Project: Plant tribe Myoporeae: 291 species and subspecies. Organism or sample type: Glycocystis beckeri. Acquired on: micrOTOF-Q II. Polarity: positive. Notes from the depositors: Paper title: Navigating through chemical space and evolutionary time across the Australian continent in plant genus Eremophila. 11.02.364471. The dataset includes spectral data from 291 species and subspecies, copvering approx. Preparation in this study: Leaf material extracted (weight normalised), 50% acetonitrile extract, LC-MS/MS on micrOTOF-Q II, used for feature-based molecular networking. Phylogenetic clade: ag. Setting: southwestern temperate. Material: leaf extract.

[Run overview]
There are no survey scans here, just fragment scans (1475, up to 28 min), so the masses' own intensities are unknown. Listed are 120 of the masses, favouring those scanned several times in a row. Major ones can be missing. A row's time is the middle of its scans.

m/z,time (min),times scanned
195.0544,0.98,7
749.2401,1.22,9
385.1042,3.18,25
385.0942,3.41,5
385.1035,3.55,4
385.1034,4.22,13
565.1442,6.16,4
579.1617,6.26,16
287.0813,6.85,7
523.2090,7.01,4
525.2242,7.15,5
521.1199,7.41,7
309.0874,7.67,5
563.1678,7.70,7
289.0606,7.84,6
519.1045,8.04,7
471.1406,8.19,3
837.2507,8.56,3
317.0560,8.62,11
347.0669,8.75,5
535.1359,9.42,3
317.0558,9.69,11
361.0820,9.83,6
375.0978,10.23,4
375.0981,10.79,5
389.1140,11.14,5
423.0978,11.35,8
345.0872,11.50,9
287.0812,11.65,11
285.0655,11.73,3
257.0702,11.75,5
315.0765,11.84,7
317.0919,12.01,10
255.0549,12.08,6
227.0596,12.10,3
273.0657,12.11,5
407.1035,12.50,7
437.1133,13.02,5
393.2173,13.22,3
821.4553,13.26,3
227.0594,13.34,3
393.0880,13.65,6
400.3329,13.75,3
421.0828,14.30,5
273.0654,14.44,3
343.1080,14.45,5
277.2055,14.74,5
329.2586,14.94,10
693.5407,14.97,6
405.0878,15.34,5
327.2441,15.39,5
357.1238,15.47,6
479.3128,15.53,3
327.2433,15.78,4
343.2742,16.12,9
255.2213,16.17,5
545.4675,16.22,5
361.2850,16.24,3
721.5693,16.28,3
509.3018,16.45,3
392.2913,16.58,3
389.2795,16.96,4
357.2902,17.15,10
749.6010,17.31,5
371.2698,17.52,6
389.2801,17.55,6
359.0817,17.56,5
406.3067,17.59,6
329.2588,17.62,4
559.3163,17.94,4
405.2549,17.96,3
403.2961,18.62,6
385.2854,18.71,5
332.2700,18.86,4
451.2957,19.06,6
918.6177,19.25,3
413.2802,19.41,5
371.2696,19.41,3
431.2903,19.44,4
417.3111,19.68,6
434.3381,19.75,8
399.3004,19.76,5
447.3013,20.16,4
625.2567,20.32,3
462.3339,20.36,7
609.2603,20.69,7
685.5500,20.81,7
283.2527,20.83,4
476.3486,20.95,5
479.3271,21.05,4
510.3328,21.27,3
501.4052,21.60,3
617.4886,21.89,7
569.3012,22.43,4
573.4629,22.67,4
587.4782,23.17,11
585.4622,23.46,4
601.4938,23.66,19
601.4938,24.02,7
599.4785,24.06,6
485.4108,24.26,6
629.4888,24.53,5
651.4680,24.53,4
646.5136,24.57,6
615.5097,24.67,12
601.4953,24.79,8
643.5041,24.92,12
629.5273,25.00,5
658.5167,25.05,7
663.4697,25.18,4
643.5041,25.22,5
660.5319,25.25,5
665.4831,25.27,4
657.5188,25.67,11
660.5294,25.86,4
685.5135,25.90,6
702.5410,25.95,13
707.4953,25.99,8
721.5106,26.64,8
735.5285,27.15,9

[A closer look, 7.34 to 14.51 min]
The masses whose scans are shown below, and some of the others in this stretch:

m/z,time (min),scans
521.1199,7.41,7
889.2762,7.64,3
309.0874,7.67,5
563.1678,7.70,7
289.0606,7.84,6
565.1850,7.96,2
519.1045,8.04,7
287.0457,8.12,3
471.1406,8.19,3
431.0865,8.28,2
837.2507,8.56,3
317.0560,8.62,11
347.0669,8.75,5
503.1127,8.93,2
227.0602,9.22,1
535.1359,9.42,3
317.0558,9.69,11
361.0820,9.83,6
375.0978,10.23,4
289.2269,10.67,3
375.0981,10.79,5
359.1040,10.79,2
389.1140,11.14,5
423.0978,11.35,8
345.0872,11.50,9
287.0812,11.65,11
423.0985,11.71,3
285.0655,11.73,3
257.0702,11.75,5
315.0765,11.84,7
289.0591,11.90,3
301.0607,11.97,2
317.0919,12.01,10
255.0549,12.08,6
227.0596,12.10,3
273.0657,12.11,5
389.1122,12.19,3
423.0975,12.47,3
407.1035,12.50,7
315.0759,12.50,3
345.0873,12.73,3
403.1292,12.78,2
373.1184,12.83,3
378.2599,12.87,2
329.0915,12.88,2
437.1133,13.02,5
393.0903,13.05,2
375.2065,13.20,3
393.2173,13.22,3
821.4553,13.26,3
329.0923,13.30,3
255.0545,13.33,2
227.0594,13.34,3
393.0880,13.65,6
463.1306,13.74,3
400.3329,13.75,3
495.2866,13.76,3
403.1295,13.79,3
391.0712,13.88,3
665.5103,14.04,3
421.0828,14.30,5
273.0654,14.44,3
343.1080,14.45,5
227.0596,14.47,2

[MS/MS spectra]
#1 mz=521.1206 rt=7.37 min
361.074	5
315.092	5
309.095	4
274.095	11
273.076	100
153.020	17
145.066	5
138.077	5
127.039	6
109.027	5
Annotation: C24H25O13+; most likely C24H24O13 as [M+H]+. No structure assigned. (p = 0.92). Class: Flavonoids.
Peak assignments: 309.095 C15H17O7+; 273.076 C15H13O5+; 145.066 C10H9O+; 127.039 C6H7O3+; 109.027 C6H5O2+
Candidates for C24H24O13 [M+H]+, with the chance of each: O=C(O)CC(=O)OCC1OC(Oc2cc(O)c3c(c2)OC(c2ccc(O)cc2)CC3=O)C(O)C(O)C1O (0.48); O=C(O)CC(=O)OCC1OC(Oc2ccc(C3CC(=O)c4c(O)cc(O)cc4O3)cc2)C(O)C(O)C1O (in silico) (0.04); something else (0.48)

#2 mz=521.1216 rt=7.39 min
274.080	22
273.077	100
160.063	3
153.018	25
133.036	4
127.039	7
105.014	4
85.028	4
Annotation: Ion formula C24H25O13+; adduct and structure open. (p = 0.97). Class: Flavonoids. A better scan would help confirm this.
Peak assignments: 273.077 C15H13O5+; 153.018 C7H5O4+; 127.039 C6H7O3+

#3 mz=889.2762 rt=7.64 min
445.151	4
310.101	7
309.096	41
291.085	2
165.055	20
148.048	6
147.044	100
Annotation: Best ion formula, uncertain: C42H49O21+. (p = 0.65).
Peak assignments: 309.096 C15H17O7+; 165.055 C9H9O3+; 147.044 C9H7O2+

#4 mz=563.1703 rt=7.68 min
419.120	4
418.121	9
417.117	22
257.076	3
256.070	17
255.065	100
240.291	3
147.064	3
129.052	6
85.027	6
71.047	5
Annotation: C27H31O13+; most likely C27H30O13 as [M+H]+. No structure assigned. (p = 0.98).
Peak assignments: 417.117 C21H21O9+ loss of C6H10O4; 255.065 C15H11O4+; 85.027 C4H5O2+; 71.047 C4H7O+

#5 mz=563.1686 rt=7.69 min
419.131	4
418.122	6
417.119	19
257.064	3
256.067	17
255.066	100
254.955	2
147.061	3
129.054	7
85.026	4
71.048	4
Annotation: C27H31O13+; most likely C27H30O13 as [M+H]+. No structure assigned. (p = 0.98).
Peak assignments: 419.131 C21H23O9+ loss of C6H8O4; 417.119 C21H21O9+ loss of C6H10O4; 255.066 C15H11O4+; 129.054 C6H9O3+

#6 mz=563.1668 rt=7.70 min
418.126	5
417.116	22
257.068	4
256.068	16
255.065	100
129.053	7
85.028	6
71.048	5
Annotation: C27H31O13+; most likely C27H30O13 as [M+H]+. No structure assigned. (p = 0.99).
Peak assignments: 417.116 C21H21O9+ loss of C6H10O4; 255.065 C15H11O4+; 85.028 C4H5O2+; 71.048 C4H7O+

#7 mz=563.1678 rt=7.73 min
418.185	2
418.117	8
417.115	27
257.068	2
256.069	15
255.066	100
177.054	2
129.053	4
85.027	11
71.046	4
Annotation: C27H31O13+; most likely C27H30O13 as [M+H]+. No structure assigned. (p = 0.98).
Peak assignments: 417.115 C21H21O9+ loss of C6H10O4; 255.066 C15H11O4+; 85.027 C4H5O2+

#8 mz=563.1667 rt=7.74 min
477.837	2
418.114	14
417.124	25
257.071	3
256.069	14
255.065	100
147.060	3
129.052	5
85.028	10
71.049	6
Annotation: C27H31O13+; most likely C27H30O13 as [M+H]+. No structure assigned. (p = 0.98).
Peak assignments: 255.065 C15H11O4+; 85.028 C4H5O2+; 71.049 C4H7O+

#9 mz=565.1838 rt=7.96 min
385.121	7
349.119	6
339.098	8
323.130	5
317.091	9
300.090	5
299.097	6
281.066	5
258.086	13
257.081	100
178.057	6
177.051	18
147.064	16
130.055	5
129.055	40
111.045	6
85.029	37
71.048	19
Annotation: Best ion formula, uncertain: C27H33O13+. A better scan would help confirm this. (p = 0.67).
Peak assignments: 299.097 C10H19O10+; 281.066 C13H13O7+; 257.081 C15H13O4+; 147.064 C6H11O4+; 129.055 C6H9O3+; 111.045 C6H7O2+; 85.029 C4H5O2+; 71.048 C4H7O+

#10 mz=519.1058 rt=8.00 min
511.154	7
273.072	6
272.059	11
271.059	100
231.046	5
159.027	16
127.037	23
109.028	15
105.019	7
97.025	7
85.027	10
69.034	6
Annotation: C24H23O13+; most likely C24H22O13 as [M+H]+. No structure assigned. (p = 0.97).
Peak assignments: 271.059 C15H11O5+; 159.027 C6H7O5+; 127.037 C6H7O3+; 109.028 C6H5O2+; 105.019 C3H5O4+; 85.027 C4H5O2+; 69.034 C4H5O+

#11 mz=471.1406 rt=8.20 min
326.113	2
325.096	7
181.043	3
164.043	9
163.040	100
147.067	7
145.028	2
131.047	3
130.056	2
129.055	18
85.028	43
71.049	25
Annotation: Likely metal adduct ion. (p = 0.58)

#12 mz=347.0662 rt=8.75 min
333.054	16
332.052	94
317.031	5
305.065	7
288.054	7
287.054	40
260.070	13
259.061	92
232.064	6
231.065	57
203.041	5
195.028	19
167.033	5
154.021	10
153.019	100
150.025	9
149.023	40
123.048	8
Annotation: Likely metal adduct ion. A better scan would help confirm this. (p = 0.66)

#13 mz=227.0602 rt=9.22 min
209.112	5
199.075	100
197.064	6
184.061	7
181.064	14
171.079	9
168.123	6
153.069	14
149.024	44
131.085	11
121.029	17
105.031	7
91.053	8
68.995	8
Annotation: Likely calcium adduct ion: CaC9H15O4+. (p = 0.57)

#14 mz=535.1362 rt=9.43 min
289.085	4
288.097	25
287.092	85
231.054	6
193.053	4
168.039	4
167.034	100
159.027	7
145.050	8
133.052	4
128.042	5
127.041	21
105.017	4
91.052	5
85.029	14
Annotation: Ion formula C25H27O13+; adduct and structure open. (p = 1.00). Class: Flavonoids.
Peak assignments: 287.092 C16H15O5+; 167.034 C8H7O4+; 159.027 C6H7O5+; 145.050 C6H9O4+; 105.017 C3H5O4+; 85.029 C4H5O2+

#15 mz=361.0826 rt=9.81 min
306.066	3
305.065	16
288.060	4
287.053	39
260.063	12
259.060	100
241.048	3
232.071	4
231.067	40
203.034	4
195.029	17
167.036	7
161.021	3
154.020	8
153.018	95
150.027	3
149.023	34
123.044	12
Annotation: Likely metal adduct ion. (p = 0.50)

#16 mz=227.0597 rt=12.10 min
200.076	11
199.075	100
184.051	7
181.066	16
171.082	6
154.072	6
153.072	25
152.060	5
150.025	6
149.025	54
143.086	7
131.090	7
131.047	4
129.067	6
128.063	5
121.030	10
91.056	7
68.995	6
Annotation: Likely calcium adduct ion: CaC9H15O4+. (p = 0.57)

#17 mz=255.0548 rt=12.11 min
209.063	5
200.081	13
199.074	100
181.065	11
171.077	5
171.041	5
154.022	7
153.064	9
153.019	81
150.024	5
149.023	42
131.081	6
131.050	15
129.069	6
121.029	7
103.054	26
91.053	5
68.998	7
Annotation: Likely calcium adduct ion: CaC10H15O5+. (p = 0.51)

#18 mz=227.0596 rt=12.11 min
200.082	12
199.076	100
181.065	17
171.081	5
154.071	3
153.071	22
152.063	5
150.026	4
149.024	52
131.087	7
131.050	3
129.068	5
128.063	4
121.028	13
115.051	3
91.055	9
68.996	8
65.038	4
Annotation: Likely calcium adduct ion: CaC9H15O4+. (p = 0.57)

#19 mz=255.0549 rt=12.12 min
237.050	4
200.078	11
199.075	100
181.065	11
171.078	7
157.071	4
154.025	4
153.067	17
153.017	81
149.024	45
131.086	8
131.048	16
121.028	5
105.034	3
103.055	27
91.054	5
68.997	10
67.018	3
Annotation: Likely calcium adduct ion: CaC10H15O5+. (p = 0.51)

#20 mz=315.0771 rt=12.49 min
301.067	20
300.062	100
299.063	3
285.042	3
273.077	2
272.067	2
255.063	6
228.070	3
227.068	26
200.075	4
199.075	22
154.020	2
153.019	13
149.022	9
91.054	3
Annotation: Likely metal adduct ion. (p = 0.58)

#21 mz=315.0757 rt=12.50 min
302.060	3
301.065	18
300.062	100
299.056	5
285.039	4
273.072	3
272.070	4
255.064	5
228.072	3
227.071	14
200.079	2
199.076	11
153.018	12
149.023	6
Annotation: Likely metal adduct ion. (p = 0.58)

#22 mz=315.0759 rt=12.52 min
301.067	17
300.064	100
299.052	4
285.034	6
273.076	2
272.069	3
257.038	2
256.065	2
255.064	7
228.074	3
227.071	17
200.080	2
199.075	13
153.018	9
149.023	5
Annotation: Likely metal adduct ion. (p = 0.62)

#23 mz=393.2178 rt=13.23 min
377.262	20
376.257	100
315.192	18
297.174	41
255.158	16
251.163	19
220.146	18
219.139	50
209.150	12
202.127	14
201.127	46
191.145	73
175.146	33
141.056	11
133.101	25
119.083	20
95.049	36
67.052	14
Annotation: Best ion formula, uncertain: C24H29N2O3+. This spectrum alone may not be enough to confirm it. (p = 0.69).
Peak assignments: 315.192 C20H27O3+ loss of C4H2N2; 251.163 C15H23O3+ loss of C9H6N2; 219.139 C14H19O2+ loss of C10H10N2O; 201.127 C14H17O+ loss of C10H12N2O2; 191.145 C13H19O+; 175.146 C13H19+; 133.101 C10H13+; 95.049 C6H7O+
Candidates for C24H28N2O3 [M+H]+, with the chance of each: Alternarizine A, CC(C)=CCOc1ccc(CC2NC(=O)C(Cc3ccccc3)N(C)C2=O)cc1 (0.44); something else (0.56)

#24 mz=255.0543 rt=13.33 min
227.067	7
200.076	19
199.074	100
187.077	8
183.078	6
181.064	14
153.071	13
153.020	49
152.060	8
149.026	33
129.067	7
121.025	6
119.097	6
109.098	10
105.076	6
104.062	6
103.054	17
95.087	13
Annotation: Likely calcium adduct ion: CaC10H15O5+. (p = 0.51)

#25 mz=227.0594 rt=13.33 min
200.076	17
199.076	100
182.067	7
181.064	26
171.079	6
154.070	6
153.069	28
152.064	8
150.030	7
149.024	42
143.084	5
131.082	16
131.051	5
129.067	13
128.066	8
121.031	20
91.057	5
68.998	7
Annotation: Likely calcium adduct ion: CaC9H15O4+. (p = 0.57)

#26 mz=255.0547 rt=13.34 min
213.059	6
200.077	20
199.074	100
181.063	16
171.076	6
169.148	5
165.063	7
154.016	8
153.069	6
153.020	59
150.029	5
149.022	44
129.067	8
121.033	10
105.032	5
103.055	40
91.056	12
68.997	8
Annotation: Likely calcium adduct ion: CaC10H15O5+. (p = 0.51)

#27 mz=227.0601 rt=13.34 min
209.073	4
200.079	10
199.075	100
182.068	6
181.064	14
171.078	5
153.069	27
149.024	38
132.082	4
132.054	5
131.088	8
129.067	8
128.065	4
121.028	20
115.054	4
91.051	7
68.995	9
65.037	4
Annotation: Likely calcium adduct ion: CaC9H15O4+. (p = 0.57)

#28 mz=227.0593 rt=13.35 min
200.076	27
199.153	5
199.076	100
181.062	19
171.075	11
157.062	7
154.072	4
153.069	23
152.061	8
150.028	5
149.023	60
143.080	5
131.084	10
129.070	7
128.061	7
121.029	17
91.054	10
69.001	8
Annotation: Likely calcium adduct ion: CaC9H15O4+. (p = 0.57)

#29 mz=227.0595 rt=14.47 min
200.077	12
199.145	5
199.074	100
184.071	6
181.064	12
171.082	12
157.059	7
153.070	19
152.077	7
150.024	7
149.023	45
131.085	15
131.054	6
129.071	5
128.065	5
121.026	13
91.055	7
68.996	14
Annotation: Likely calcium adduct ion: CaC9H15O4+. (p = 0.57)

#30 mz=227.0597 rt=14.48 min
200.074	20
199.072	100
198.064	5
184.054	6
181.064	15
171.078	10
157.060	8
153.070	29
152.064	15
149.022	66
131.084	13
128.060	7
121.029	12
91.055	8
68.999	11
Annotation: Likely calcium adduct ion: CaC9H15O4+. (p = 0.57)

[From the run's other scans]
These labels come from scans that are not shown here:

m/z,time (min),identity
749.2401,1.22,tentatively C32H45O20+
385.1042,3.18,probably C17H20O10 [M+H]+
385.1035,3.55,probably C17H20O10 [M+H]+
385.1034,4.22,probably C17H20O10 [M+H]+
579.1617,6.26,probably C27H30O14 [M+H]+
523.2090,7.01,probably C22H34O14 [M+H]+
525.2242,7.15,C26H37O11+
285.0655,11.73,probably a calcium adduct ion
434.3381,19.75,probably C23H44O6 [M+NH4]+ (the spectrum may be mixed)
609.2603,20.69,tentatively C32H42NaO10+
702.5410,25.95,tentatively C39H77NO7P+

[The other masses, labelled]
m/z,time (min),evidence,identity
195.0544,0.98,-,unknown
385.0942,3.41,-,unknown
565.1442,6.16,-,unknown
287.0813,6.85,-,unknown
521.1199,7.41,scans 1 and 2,probably C24H24O13 [M+H]+
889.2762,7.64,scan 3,tentatively C42H49O21+
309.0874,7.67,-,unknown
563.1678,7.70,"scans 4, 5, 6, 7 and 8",probably C27H30O13 [M+H]+
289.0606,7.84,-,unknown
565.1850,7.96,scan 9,tentatively C27H33O13+
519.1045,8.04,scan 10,probably C24H22O13 [M+H]+
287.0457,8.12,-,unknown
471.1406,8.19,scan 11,probably a metal adduct ion
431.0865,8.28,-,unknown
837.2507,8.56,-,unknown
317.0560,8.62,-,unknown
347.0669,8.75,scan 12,probably a metal adduct ion
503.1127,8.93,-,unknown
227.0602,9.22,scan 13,probably a calcium adduct ion
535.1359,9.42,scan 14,C25H27O13+
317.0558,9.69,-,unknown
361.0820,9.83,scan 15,probably a metal adduct ion
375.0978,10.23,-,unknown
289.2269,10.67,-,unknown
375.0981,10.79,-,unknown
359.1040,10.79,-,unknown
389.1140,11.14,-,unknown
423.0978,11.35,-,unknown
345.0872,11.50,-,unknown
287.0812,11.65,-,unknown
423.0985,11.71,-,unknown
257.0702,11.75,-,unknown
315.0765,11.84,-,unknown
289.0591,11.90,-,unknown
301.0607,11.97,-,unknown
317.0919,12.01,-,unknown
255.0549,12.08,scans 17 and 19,probably a calcium adduct ion
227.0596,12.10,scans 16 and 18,probably a calcium adduct ion
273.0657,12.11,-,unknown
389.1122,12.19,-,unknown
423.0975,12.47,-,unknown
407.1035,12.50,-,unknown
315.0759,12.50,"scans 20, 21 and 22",probably a metal adduct ion
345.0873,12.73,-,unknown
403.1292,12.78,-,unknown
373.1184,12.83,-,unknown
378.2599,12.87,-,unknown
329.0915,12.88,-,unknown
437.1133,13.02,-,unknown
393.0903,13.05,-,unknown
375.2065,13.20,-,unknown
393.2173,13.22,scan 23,tentatively C24H29N2O3+
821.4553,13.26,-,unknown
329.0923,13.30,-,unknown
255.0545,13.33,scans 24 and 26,probably a calcium adduct ion
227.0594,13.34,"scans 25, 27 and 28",probably a calcium adduct ion
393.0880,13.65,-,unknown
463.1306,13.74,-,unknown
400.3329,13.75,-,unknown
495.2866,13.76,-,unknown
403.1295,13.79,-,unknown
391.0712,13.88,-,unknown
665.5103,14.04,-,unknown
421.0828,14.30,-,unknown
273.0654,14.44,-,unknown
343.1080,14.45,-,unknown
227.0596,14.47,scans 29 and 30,probably a calcium adduct ion
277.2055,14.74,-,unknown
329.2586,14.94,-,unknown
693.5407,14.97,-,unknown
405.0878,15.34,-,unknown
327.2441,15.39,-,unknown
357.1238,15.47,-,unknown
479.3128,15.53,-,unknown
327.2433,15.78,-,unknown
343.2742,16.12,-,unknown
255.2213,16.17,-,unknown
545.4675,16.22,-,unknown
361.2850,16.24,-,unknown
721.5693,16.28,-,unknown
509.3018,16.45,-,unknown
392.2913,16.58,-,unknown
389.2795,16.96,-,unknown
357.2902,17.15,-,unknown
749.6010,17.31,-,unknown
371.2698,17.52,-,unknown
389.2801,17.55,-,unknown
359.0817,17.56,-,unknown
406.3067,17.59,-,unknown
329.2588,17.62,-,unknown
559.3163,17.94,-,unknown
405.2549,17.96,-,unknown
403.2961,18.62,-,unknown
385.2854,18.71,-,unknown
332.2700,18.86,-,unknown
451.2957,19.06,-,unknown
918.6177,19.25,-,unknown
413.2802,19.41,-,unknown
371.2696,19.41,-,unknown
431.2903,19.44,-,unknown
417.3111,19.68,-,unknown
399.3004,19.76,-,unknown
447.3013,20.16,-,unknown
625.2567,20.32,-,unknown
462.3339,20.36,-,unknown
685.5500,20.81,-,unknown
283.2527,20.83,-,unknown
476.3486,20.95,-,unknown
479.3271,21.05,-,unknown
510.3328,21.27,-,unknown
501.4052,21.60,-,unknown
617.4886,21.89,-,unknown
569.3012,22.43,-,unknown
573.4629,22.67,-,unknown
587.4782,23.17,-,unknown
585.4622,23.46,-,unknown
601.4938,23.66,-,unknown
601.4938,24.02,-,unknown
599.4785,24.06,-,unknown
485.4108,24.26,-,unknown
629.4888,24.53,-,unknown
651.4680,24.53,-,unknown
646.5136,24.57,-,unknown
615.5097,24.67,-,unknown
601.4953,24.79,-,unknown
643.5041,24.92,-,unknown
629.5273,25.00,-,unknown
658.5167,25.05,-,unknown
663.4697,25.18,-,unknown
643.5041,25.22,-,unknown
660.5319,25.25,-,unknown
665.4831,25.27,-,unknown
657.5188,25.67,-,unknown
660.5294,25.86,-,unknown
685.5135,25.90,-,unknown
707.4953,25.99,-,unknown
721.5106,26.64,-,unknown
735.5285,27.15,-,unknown